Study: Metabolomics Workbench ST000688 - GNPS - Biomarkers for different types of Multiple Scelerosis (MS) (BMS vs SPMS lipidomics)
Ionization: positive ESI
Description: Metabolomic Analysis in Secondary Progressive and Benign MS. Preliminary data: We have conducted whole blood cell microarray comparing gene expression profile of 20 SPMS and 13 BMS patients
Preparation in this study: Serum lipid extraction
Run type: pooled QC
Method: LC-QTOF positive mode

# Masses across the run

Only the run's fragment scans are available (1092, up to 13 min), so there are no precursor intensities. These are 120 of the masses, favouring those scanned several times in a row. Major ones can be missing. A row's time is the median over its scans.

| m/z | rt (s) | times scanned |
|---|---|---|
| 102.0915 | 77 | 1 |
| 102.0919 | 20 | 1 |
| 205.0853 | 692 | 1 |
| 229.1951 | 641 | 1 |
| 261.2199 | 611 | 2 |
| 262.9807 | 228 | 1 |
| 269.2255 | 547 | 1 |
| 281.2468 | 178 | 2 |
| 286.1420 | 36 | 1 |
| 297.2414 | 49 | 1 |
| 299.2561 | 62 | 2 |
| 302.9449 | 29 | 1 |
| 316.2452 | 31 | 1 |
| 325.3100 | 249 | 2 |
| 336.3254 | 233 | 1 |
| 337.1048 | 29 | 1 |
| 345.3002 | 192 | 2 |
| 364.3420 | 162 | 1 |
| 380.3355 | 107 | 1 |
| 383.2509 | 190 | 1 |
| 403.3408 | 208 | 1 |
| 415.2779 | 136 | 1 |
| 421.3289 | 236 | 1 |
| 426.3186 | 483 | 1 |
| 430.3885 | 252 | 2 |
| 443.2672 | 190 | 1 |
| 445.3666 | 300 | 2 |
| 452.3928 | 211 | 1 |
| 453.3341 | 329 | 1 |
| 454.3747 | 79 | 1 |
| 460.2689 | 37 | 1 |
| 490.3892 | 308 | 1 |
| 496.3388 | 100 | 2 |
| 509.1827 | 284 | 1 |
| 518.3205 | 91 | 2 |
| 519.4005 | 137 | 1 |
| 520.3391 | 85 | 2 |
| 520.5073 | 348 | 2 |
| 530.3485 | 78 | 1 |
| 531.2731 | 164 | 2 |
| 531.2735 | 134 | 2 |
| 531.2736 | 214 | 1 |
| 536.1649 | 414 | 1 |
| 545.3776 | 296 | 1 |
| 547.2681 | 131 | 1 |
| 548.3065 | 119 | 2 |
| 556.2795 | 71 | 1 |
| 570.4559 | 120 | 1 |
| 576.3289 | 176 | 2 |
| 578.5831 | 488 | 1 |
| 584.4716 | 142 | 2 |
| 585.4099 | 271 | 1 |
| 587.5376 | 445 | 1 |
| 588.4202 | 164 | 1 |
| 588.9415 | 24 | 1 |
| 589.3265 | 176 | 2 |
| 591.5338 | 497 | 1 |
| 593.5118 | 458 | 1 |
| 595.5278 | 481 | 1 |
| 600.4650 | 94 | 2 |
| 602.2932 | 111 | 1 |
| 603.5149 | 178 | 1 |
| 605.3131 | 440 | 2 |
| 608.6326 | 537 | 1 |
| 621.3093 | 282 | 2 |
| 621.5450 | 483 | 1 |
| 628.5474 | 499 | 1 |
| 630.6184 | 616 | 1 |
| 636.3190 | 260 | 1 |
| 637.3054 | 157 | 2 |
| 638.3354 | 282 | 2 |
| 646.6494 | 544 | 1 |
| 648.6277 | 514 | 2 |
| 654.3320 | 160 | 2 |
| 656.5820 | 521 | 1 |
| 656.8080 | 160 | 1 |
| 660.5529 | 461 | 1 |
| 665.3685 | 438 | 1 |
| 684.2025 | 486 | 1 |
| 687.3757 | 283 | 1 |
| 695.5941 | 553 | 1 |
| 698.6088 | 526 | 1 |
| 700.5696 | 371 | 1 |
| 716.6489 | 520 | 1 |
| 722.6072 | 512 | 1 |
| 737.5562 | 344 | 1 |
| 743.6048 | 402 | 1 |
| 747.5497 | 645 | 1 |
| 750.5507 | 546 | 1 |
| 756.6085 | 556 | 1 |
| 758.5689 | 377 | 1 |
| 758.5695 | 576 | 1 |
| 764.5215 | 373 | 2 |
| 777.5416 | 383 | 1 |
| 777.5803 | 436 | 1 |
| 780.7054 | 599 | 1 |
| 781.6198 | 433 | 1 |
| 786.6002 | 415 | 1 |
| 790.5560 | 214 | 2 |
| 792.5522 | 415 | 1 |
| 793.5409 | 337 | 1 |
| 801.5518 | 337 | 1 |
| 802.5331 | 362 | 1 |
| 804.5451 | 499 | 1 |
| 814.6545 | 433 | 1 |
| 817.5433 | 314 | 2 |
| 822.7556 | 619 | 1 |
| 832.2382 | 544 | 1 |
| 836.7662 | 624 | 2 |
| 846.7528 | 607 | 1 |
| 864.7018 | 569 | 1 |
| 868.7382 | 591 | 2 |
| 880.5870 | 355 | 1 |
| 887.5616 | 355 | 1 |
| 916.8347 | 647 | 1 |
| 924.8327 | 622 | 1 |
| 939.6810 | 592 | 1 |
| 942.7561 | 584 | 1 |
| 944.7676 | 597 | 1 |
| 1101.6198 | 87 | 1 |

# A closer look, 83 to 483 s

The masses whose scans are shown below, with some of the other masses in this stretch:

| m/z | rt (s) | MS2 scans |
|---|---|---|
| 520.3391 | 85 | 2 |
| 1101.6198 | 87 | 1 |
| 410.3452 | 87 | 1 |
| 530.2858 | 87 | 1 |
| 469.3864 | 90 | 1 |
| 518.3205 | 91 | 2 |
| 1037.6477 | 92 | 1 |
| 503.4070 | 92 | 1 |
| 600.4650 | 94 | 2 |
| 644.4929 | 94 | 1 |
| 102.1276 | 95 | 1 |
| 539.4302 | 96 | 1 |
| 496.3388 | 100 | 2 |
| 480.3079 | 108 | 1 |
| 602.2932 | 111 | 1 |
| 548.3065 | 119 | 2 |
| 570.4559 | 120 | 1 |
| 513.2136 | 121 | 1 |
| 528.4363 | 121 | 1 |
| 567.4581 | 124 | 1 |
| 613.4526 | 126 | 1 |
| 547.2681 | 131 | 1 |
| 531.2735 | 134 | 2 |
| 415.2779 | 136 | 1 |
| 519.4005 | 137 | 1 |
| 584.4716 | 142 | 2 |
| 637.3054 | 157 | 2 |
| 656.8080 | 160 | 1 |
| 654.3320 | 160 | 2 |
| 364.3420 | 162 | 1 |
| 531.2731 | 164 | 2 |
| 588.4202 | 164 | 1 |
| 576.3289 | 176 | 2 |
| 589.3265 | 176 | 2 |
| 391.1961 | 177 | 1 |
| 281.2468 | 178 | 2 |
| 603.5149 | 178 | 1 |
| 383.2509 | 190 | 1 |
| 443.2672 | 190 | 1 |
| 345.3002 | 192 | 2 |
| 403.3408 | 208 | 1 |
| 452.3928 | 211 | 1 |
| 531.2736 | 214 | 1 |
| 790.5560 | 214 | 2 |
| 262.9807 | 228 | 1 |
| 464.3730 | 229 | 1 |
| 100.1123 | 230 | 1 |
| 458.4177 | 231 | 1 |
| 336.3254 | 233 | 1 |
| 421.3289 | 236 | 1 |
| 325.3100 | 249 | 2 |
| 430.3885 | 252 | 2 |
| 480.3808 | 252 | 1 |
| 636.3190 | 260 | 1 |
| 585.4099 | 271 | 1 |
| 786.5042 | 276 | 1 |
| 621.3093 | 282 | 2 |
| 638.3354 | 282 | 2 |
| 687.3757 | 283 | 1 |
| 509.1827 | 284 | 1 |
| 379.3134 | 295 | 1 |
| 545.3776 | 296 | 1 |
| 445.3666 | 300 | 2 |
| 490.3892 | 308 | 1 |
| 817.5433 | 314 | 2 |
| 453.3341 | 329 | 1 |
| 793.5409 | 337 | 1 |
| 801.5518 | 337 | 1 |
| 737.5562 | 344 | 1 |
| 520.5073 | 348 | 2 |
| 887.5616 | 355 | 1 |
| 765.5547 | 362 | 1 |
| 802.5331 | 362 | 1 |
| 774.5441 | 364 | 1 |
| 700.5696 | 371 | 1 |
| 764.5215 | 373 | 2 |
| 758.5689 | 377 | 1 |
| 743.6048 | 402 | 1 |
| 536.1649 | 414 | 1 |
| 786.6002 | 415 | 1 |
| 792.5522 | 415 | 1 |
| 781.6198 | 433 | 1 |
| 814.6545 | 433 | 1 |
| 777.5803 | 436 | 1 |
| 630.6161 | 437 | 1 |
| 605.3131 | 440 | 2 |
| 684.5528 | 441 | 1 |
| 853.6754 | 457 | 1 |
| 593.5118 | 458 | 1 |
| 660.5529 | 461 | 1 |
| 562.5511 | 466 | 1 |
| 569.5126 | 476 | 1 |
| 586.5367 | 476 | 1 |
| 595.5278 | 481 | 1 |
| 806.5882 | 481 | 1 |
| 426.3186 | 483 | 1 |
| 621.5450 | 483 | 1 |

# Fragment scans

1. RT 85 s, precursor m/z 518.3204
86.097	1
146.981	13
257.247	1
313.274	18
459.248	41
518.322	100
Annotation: Tentatively the lipid LPC 16:0 (C24H50NO7P, [M+Na]+).
Peaks: 146.981 = C2H5NaO4P+ | 313.274 = C19H37O3+ | 459.248 = C21H41NaO7P+ | 518.322 = C24H50NNaO7P+ precursor

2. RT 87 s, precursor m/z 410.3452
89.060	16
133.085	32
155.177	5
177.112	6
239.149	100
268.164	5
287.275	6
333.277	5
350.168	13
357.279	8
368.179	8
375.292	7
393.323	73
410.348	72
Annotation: Tentatively 2-[2-[2-[2-(2-undecoxyethoxy)ethoxy]ethoxy]ethoxy]ethanol, CCCCCCCCCCCOCCOCCOCCOCCOCCO or a related isomer (C21H44O6, [M+NH4]+). Class: Organooxygen compounds.
Peaks: 239.149 = C10H23O6+ | 393.323 = C21H45O6+ | 410.348 = C21H48NO6+ precursor

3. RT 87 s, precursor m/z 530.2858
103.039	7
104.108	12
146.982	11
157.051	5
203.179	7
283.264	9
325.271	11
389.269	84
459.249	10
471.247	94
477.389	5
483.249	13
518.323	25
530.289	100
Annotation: Ion C26H45NO8P+, likely [M+H]+ of C26H44NO8P; structure open. Class: Glycerophospholipids.
Peaks: 103.039 = C4H7O3+ | 104.108 = C5H14NO+ | 203.179 = C15H23+ | 283.264 = C18H35O2+ | 389.269 = C24H37O4+ | 459.249 = C23H40O7P+ | 471.247 = C24H40O7P+ | 483.249 = C25H40O7P+ | 530.289 = C26H45NO8P+ precursor

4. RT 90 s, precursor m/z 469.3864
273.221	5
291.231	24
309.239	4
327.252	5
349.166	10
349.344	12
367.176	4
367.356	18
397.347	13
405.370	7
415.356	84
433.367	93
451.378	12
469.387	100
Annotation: Ion C28H53O5+, likely [M+H]+ of C28H52O5; structure open.
Peaks: 327.252 = C19H35O4+ | 367.356 = C24H47O2+ | 397.347 = C28H45O+ | 405.370 = C27H49O2+ | 415.356 = C28H47O2+ | 433.367 = C28H49O3+ | 451.378 = C28H51O4+ | 469.387 = C28H53O5+ precursor

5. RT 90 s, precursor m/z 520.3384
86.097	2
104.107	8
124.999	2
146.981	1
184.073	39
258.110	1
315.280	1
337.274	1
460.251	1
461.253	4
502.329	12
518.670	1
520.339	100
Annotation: Tentatively the lipid LPC 18:2 (C26H50NO7P, [M+H]+).
Peaks: 86.097 = C5H12N+ | 104.107 = C5H14NO+ | 124.999 = C2H6O4P+ | 184.073 = C5H15NO4P+ | 502.329 = C26H49NO6P+ | 520.339 = C26H51NO7P+ precursor

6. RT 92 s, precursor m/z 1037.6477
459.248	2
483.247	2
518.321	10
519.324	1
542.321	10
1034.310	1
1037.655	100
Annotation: Tentative composition C50H100N2NaO14P2+. This ion alone may not settle the call.

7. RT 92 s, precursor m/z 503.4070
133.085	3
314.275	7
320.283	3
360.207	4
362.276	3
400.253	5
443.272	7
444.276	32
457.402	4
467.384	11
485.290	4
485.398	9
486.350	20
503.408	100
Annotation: Tentative composition C32H55O4+. This scan alone may not settle the call.

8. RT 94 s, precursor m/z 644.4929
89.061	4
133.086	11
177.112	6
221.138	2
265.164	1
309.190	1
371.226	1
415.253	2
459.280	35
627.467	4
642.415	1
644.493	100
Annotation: Tentatively CCCCCCCCCCCCOCCOCCOCCOCCOCCOCCOCCOCCOCCOCCO or a related isomer (C32H66O11, [M+NH4]+). Class: Organooxygen compounds.
Possible structures for C32H66O11 [M+NH4]+ (probability): CCCCCCCCCCCCOCCOCCOCCOCCOCCOCCOCCOCCOCCOCCO: 35% | CCCCCCCCCCC(C)OCCOCCOCCOCCOCCOCCOCCOCCOCCOCCO (in silico): 3% | not listed: 62%
Peaks: 89.061 = C4H9O2+ | 133.086 = C6H13O3+ | 177.112 = C8H17O4+ | 221.138 = C10H21O5+ | 415.253 = C18H39O10+ | 459.280 = C20H43O11+ | 627.467 = C32H67O11+ | 644.493 = C32H70NO11+ precursor

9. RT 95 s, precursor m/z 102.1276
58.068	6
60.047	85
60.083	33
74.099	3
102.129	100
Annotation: Tentative composition C6H16N+.

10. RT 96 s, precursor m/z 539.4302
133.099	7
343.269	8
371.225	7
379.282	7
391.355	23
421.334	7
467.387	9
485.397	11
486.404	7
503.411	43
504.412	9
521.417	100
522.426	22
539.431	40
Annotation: Ion C32H59O6+, likely [M+H]+ of C32H58O6; structure open.
Possible structures for C32H58O6 [M+H]+ (probability): 13,20-dioxodotriacontanedioic acid, O=C(O)CCCCCCCCCCCC(=O)CCCCCCC(=O)CCCCCCCCCCCC(=O)O: 10% | not listed: 90%
Peaks: 379.282 = C23H39O4+ | 391.355 = C26H47O2+ | 421.334 = C26H45O4+ | 467.387 = C32H51O2+ | 485.397 = C32H53O3+ | 503.411 = C32H55O4+ | 521.417 = C32H57O5+ | 522.426 = C32H58O5+• | 539.431 = C32H59O6+ precursor

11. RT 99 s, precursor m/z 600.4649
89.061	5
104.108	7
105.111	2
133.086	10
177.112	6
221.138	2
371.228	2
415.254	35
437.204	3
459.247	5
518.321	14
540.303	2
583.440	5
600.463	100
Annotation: Ion formula C30H66NO10+; adduct and structure open. Class: Organooxygen compounds.
Peaks: 89.061 = C4H9O2+ | 133.086 = C6H13O3+ | 177.112 = C8H17O4+ | 221.138 = C10H21O5+ | 371.228 = C16H35O9+ | 415.254 = C18H39O10+ | 583.440 = C30H63O10+ | 600.463 = C30H66NO10+ precursor

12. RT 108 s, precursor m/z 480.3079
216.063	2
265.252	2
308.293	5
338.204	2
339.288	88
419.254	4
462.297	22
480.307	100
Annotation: Fragments are those of a lysophosphatidylethanolamine. Mass fits LPE 18:1, C23H46NO7P, as [M+H]+.
Peaks: 308.293 = C20H38NO+ | 339.288 = C21H39O3+ | 419.254 = C21H40O6P+ | 462.297 = C23H45NO6P+ | 480.307 = C23H47NO7P+ precursor

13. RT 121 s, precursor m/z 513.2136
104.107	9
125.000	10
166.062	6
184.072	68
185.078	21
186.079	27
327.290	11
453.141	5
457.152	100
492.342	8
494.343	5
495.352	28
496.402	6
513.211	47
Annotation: Mass differences fit C4H8 to 457.152. Small ions: 104.107 C5H14NO+. Formula: undetermined. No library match.

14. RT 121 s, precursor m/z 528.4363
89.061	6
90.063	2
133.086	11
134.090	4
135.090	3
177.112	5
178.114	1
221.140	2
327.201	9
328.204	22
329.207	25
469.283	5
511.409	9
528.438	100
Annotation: Tentative composition C27H60NO8+. What was isolated is the M+2 isotope of that ion.

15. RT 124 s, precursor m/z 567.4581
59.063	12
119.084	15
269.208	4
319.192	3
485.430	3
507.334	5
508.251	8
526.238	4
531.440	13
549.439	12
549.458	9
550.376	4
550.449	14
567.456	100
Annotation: Tentative composition C29H63N2O8+. This ion alone may not settle the call.

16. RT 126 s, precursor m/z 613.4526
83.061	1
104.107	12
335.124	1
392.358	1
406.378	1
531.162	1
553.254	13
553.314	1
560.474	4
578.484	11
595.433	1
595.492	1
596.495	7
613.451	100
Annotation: Small ions: 104.107 C5H14NO+, 83.061 C4H7N2+. Formula: undetermined. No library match.

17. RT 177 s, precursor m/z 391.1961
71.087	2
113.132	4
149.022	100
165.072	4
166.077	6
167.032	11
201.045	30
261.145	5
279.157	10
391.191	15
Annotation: Ion formula C25H28ClN2+; adduct and structure open. Much of the strong signal is not assigned to this ion.

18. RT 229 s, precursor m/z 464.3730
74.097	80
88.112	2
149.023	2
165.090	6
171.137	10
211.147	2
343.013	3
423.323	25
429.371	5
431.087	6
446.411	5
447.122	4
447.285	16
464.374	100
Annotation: Tentative composition C28H50NO4+. This scan alone may not settle the call.
Peaks: 74.097 = C4H12N+ | 165.090 = C10H13O2+ | 171.137 = C10H19O2+ | 464.374 = C28H50NO4+ precursor

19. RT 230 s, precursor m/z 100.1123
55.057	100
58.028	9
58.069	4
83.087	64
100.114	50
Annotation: Ion formula C6H14N+; adduct and structure open.

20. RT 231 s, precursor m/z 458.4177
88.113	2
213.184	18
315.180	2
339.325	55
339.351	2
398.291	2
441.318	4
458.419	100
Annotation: Formula candidates: C27H56NO4+, score 0.44. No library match.

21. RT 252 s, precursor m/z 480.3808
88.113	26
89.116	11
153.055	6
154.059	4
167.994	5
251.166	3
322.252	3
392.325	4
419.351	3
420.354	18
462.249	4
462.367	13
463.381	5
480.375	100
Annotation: Small ions: 88.113 C5H14N+. Formula: undetermined. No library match.

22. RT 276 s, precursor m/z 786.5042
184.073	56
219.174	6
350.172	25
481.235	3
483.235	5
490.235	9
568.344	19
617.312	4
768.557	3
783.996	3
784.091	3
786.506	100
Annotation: Tentative composition C45H73NO8P+.
Peaks: 184.073 = C5H15NO4P+ | 219.174 = C15H23O+ | 350.172 = C15H29NO6P+ | 481.235 = C25H38O7P+ | 490.235 = C26H37NO6P+ | 786.506 = C45H73NO8P+ precursor

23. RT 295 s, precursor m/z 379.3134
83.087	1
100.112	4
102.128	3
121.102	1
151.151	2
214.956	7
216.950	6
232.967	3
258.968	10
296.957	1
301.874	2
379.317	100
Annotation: Small ions: 121.102 C9H13+, 102.128 C6H16N+, 100.112 C6H14N+. Formula: undetermined. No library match.

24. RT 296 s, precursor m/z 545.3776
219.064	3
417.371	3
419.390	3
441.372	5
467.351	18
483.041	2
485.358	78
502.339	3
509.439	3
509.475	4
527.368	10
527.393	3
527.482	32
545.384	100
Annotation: Mass differences fit H2O to 527.368, C2H4O2 to 485.358. Formula: undetermined. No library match.

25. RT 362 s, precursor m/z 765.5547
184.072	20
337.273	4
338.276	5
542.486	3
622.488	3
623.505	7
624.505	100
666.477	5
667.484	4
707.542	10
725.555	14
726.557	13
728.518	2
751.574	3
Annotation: Tentative composition C43H78N2O7P+.

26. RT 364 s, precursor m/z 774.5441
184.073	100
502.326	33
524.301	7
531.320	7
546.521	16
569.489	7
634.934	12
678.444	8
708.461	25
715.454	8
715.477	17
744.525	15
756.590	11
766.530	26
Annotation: Tentative composition C45H77NO7P+.
Peaks: 184.073 = C5H15NO4P+ | 502.326 = C26H49NO6P+ | 531.320 = C31H48O5P+ | 546.521 = C36H68NO2+ | 569.489 = C38H65O3+

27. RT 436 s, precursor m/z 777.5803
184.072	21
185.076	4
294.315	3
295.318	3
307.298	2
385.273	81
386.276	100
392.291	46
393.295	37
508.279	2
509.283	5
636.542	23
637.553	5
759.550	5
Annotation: Tentative composition C46H82O7P+. This ion alone may not settle the call.
Peaks: 392.291 = C24H40O4+•

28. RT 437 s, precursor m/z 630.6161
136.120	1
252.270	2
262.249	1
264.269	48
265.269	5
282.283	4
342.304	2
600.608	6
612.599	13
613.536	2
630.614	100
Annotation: Level 3: Cer 18:1;O2/24:1 | C42H81NO3 | [M+H-H2O]+.
Peaks: 252.270 = C17H34N+ | 264.269 = C18H34N+ | 600.608 = C41H78NO+ | 630.614 = C42H80NO2+ precursor

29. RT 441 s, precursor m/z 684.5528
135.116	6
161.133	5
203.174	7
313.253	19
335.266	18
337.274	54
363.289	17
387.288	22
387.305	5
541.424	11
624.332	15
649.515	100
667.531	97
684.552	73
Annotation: [M+NH4]+ of DG 18:2_22:5, C43H70O5 (rule-based lipid annotation).
Peaks: 161.133 = C12H17+ | 313.253 = C22H33O+ | 337.274 = C21H37O3+ | 363.289 = C23H39O3+ | 387.288 = C25H39O3+ | 541.424 = C35H57O4+ | 649.515 = C43H69O4+ | 667.531 = C43H71O5+ | 684.552 = C43H74NO5+ precursor

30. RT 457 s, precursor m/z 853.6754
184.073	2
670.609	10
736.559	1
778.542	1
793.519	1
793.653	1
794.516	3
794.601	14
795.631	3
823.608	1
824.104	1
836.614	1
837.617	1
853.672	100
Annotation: Tentative composition C47H95N2NaO7P+. The call may need more than this one scan.
Peaks: 736.559 = C41H80NNaO6P+ | 793.653 = C45H91N2NaO5P+ | 794.601 = C44H86NNaO7P+ | 795.631 = C44H89N2NaO6P+ | 853.672 = C47H95N2NaO7P+ precursor

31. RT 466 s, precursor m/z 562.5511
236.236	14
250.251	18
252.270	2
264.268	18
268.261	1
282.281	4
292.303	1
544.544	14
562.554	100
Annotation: Ion C37H72NO2+, likely [M+H-H2O]+ of C37H73NO3; structure open. Class: Sphingolipids.
Peaks: 236.236 = C16H30N+ | 250.251 = C17H32N+ | 252.270 = C17H34N+ | 264.268 = C18H34N+ | 282.281 = C18H36NO+ | 544.544 = C37H70NO+ | 562.554 = C37H72NO2+ precursor

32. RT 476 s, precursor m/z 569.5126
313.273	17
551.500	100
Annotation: Tentative composition C35H69O5+.
Peaks: 313.273 = C19H37O3+ | 551.500 = C35H67O4+

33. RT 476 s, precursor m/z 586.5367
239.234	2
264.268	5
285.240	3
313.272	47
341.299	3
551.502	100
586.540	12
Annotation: [M+NH4]+ of DG 16:0_16:0, C35H68O5 (rule-based lipid annotation).
Peaks: 264.268 = C18H34N+ | 313.272 = C19H37O3+ | 551.502 = C35H67O4+ | 586.540 = C35H72NO5+ precursor

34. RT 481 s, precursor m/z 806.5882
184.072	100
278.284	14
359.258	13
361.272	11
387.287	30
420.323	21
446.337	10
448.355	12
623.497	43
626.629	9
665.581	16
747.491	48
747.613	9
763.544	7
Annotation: Tentative composition C43H85NO10P+. Class: Glycerophospholipids.
Peaks: 184.072 = C5H15NO4P+ | 278.284 = C19H36N+ | 359.258 = C23H35O3+ | 361.272 = C23H37O3+ | 387.287 = C25H39O3+ | 446.337 = C24H49NO4P+ | 448.355 = C24H51NO4P+ | 665.581 = C38H82O6P+ | 763.544 = C41H80O10P+

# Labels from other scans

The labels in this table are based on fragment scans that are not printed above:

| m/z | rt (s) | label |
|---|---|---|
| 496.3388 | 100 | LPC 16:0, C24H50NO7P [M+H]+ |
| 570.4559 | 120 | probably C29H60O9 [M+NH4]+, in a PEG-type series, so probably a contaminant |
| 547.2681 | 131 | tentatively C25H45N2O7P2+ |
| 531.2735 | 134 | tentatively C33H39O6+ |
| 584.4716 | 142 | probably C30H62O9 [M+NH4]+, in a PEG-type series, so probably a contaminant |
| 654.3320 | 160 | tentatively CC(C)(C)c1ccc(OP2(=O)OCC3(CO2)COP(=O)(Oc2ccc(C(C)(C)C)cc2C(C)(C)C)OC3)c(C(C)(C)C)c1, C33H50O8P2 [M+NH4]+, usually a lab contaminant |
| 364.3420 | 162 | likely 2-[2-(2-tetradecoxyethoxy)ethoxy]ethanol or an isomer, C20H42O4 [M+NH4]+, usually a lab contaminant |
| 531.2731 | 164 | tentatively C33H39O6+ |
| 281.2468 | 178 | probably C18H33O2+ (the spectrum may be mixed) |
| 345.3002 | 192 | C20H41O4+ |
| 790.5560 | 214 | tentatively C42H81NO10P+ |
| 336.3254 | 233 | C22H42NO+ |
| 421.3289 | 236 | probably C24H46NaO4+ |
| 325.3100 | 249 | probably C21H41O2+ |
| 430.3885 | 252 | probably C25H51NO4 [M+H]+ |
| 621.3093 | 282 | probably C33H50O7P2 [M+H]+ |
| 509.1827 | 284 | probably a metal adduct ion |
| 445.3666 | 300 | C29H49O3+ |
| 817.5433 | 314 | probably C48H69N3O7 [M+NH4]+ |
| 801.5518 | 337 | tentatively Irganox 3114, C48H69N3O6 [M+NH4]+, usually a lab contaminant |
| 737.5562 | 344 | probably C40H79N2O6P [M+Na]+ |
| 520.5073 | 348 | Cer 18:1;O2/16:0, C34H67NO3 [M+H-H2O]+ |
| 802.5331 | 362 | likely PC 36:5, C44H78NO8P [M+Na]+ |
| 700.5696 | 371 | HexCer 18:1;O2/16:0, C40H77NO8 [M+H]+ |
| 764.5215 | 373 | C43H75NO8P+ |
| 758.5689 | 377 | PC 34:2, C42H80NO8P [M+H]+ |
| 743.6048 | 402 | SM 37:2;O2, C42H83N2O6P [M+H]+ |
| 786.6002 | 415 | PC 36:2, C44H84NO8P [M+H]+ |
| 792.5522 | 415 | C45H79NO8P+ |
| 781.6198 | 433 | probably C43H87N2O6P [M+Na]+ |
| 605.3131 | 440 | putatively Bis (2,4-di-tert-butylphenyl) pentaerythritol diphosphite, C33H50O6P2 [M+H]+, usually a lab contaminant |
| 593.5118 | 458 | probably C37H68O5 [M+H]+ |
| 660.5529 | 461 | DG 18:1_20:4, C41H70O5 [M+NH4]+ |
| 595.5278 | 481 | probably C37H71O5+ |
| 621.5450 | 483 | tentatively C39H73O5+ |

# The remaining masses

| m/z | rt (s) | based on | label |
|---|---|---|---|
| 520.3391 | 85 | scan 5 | tentatively LPC 18:2, C26H50NO7P [M+H]+ |
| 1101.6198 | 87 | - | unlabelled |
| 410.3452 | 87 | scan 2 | tentatively 2-[2-[2-[2-(2-undecoxyethoxy)ethoxy]ethoxy]ethoxy]ethanol or an isomer, C21H44O6 [M+NH4]+, usually a lab contaminant |
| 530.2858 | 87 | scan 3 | probably C26H44NO8P [M+H]+ |
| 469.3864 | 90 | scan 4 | probably C28H52O5 [M+H]+ |
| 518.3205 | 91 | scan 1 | tentatively LPC 16:0, C24H50NO7P [M+Na]+ |
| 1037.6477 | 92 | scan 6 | tentatively C50H100N2NaO14P2+ |
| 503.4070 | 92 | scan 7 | tentatively C32H55O4+ |
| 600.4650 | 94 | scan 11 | C30H66NO10+, in a PEG-type series, so probably a contaminant |
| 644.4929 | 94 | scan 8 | tentatively CCCCCCCCCCCCOCCOCCOCCOCCOCCOCCOCCOCCOCCOCCO or an isomer, C32H66O11 [M+NH4]+, usually a lab contaminant |
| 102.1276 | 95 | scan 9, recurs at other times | tentatively C6H16N+ (perhaps background, or a peak's tail) |
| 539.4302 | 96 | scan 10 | probably C32H58O6 [M+H]+ |
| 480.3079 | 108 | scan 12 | LPE 18:1, C23H46NO7P [M+H]+ |
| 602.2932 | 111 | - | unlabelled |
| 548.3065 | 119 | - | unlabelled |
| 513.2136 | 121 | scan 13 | unlabelled |
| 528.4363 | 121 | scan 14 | perhaps an isotope peak of C27H60NO8+ |
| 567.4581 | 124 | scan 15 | tentatively C29H63N2O8+ |
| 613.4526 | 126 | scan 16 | unlabelled |
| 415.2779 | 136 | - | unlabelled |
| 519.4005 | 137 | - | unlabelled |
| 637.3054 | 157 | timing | probably [M+H]+ of the molecule that gives 654.3320 (C33H50O8P2), usually a lab contaminant |
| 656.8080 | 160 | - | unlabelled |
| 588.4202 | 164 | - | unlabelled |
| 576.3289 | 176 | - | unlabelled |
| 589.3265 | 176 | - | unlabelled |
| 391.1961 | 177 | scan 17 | probably C25H28ClN2+ (the spectrum may be mixed) |
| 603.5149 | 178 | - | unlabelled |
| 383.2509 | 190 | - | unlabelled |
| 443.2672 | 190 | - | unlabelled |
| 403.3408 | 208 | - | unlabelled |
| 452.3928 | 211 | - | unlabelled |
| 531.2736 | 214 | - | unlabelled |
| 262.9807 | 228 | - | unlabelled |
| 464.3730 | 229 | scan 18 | tentatively C28H50NO4+ |
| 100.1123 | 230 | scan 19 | probably C6H14N+ |
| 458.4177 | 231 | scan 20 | unlabelled |
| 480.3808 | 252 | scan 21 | unlabelled |
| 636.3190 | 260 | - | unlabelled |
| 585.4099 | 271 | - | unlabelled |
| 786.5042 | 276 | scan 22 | tentatively C45H73NO8P+ |
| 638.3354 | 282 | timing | probably [M+NH4]+ of the molecule that gives 621.3093 (C33H50O7P2) |
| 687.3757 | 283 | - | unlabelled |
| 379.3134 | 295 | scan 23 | unlabelled |
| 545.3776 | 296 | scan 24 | unlabelled |
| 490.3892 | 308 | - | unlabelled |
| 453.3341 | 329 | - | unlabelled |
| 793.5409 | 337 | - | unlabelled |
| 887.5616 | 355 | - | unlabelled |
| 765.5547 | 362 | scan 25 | tentatively C43H78N2O7P+ |
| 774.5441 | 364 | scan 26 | tentatively C45H77NO7P+ |
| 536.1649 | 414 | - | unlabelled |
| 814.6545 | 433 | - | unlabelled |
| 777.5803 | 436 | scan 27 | tentatively C46H82O7P+ |
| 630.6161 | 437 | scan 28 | Cer 18:1;O2/24:1, C42H81NO3 [M+H-H2O]+ |
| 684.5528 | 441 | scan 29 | DG 18:2_22:5, C43H70O5 [M+NH4]+ |
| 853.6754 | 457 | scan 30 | tentatively C47H95N2NaO7P+ |
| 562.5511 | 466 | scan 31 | probably C37H73NO3 [M+H-H2O]+ |
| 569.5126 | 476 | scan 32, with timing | probably [M+H]+ of the molecule that gives 586.5367 (DG 16:0_16:0) |
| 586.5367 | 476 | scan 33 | DG 16:0_16:0, C35H68O5 [M+NH4]+ |
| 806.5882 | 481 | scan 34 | tentatively C43H85NO10P+ |
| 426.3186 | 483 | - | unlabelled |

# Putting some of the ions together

- At 160 s, 2 masses probably come from one molecule, tentatively CC(C)(C)c1ccc(OP2(=O)OCC3(CO2)COP(=O)(Oc2ccc(C(C)(C)C)cc2C(C)(C)C)OC3)c(C(C)(C)C)c1 (C33H50O8P2), usually a lab contaminant: 654.3320 [M+NH4]+ and 637.3054 [M+H]+.
- At 282 s, 2 masses probably come from one molecule, C33H50O7P2: 621.3093 [M+H]+ and 638.3354 [M+NH4]+.
- At 476 s, 2 masses probably come from one molecule, DG 16:0_16:0 (C35H68O5): 586.5367 [M+NH4]+ and 569.5126 [M+H]+.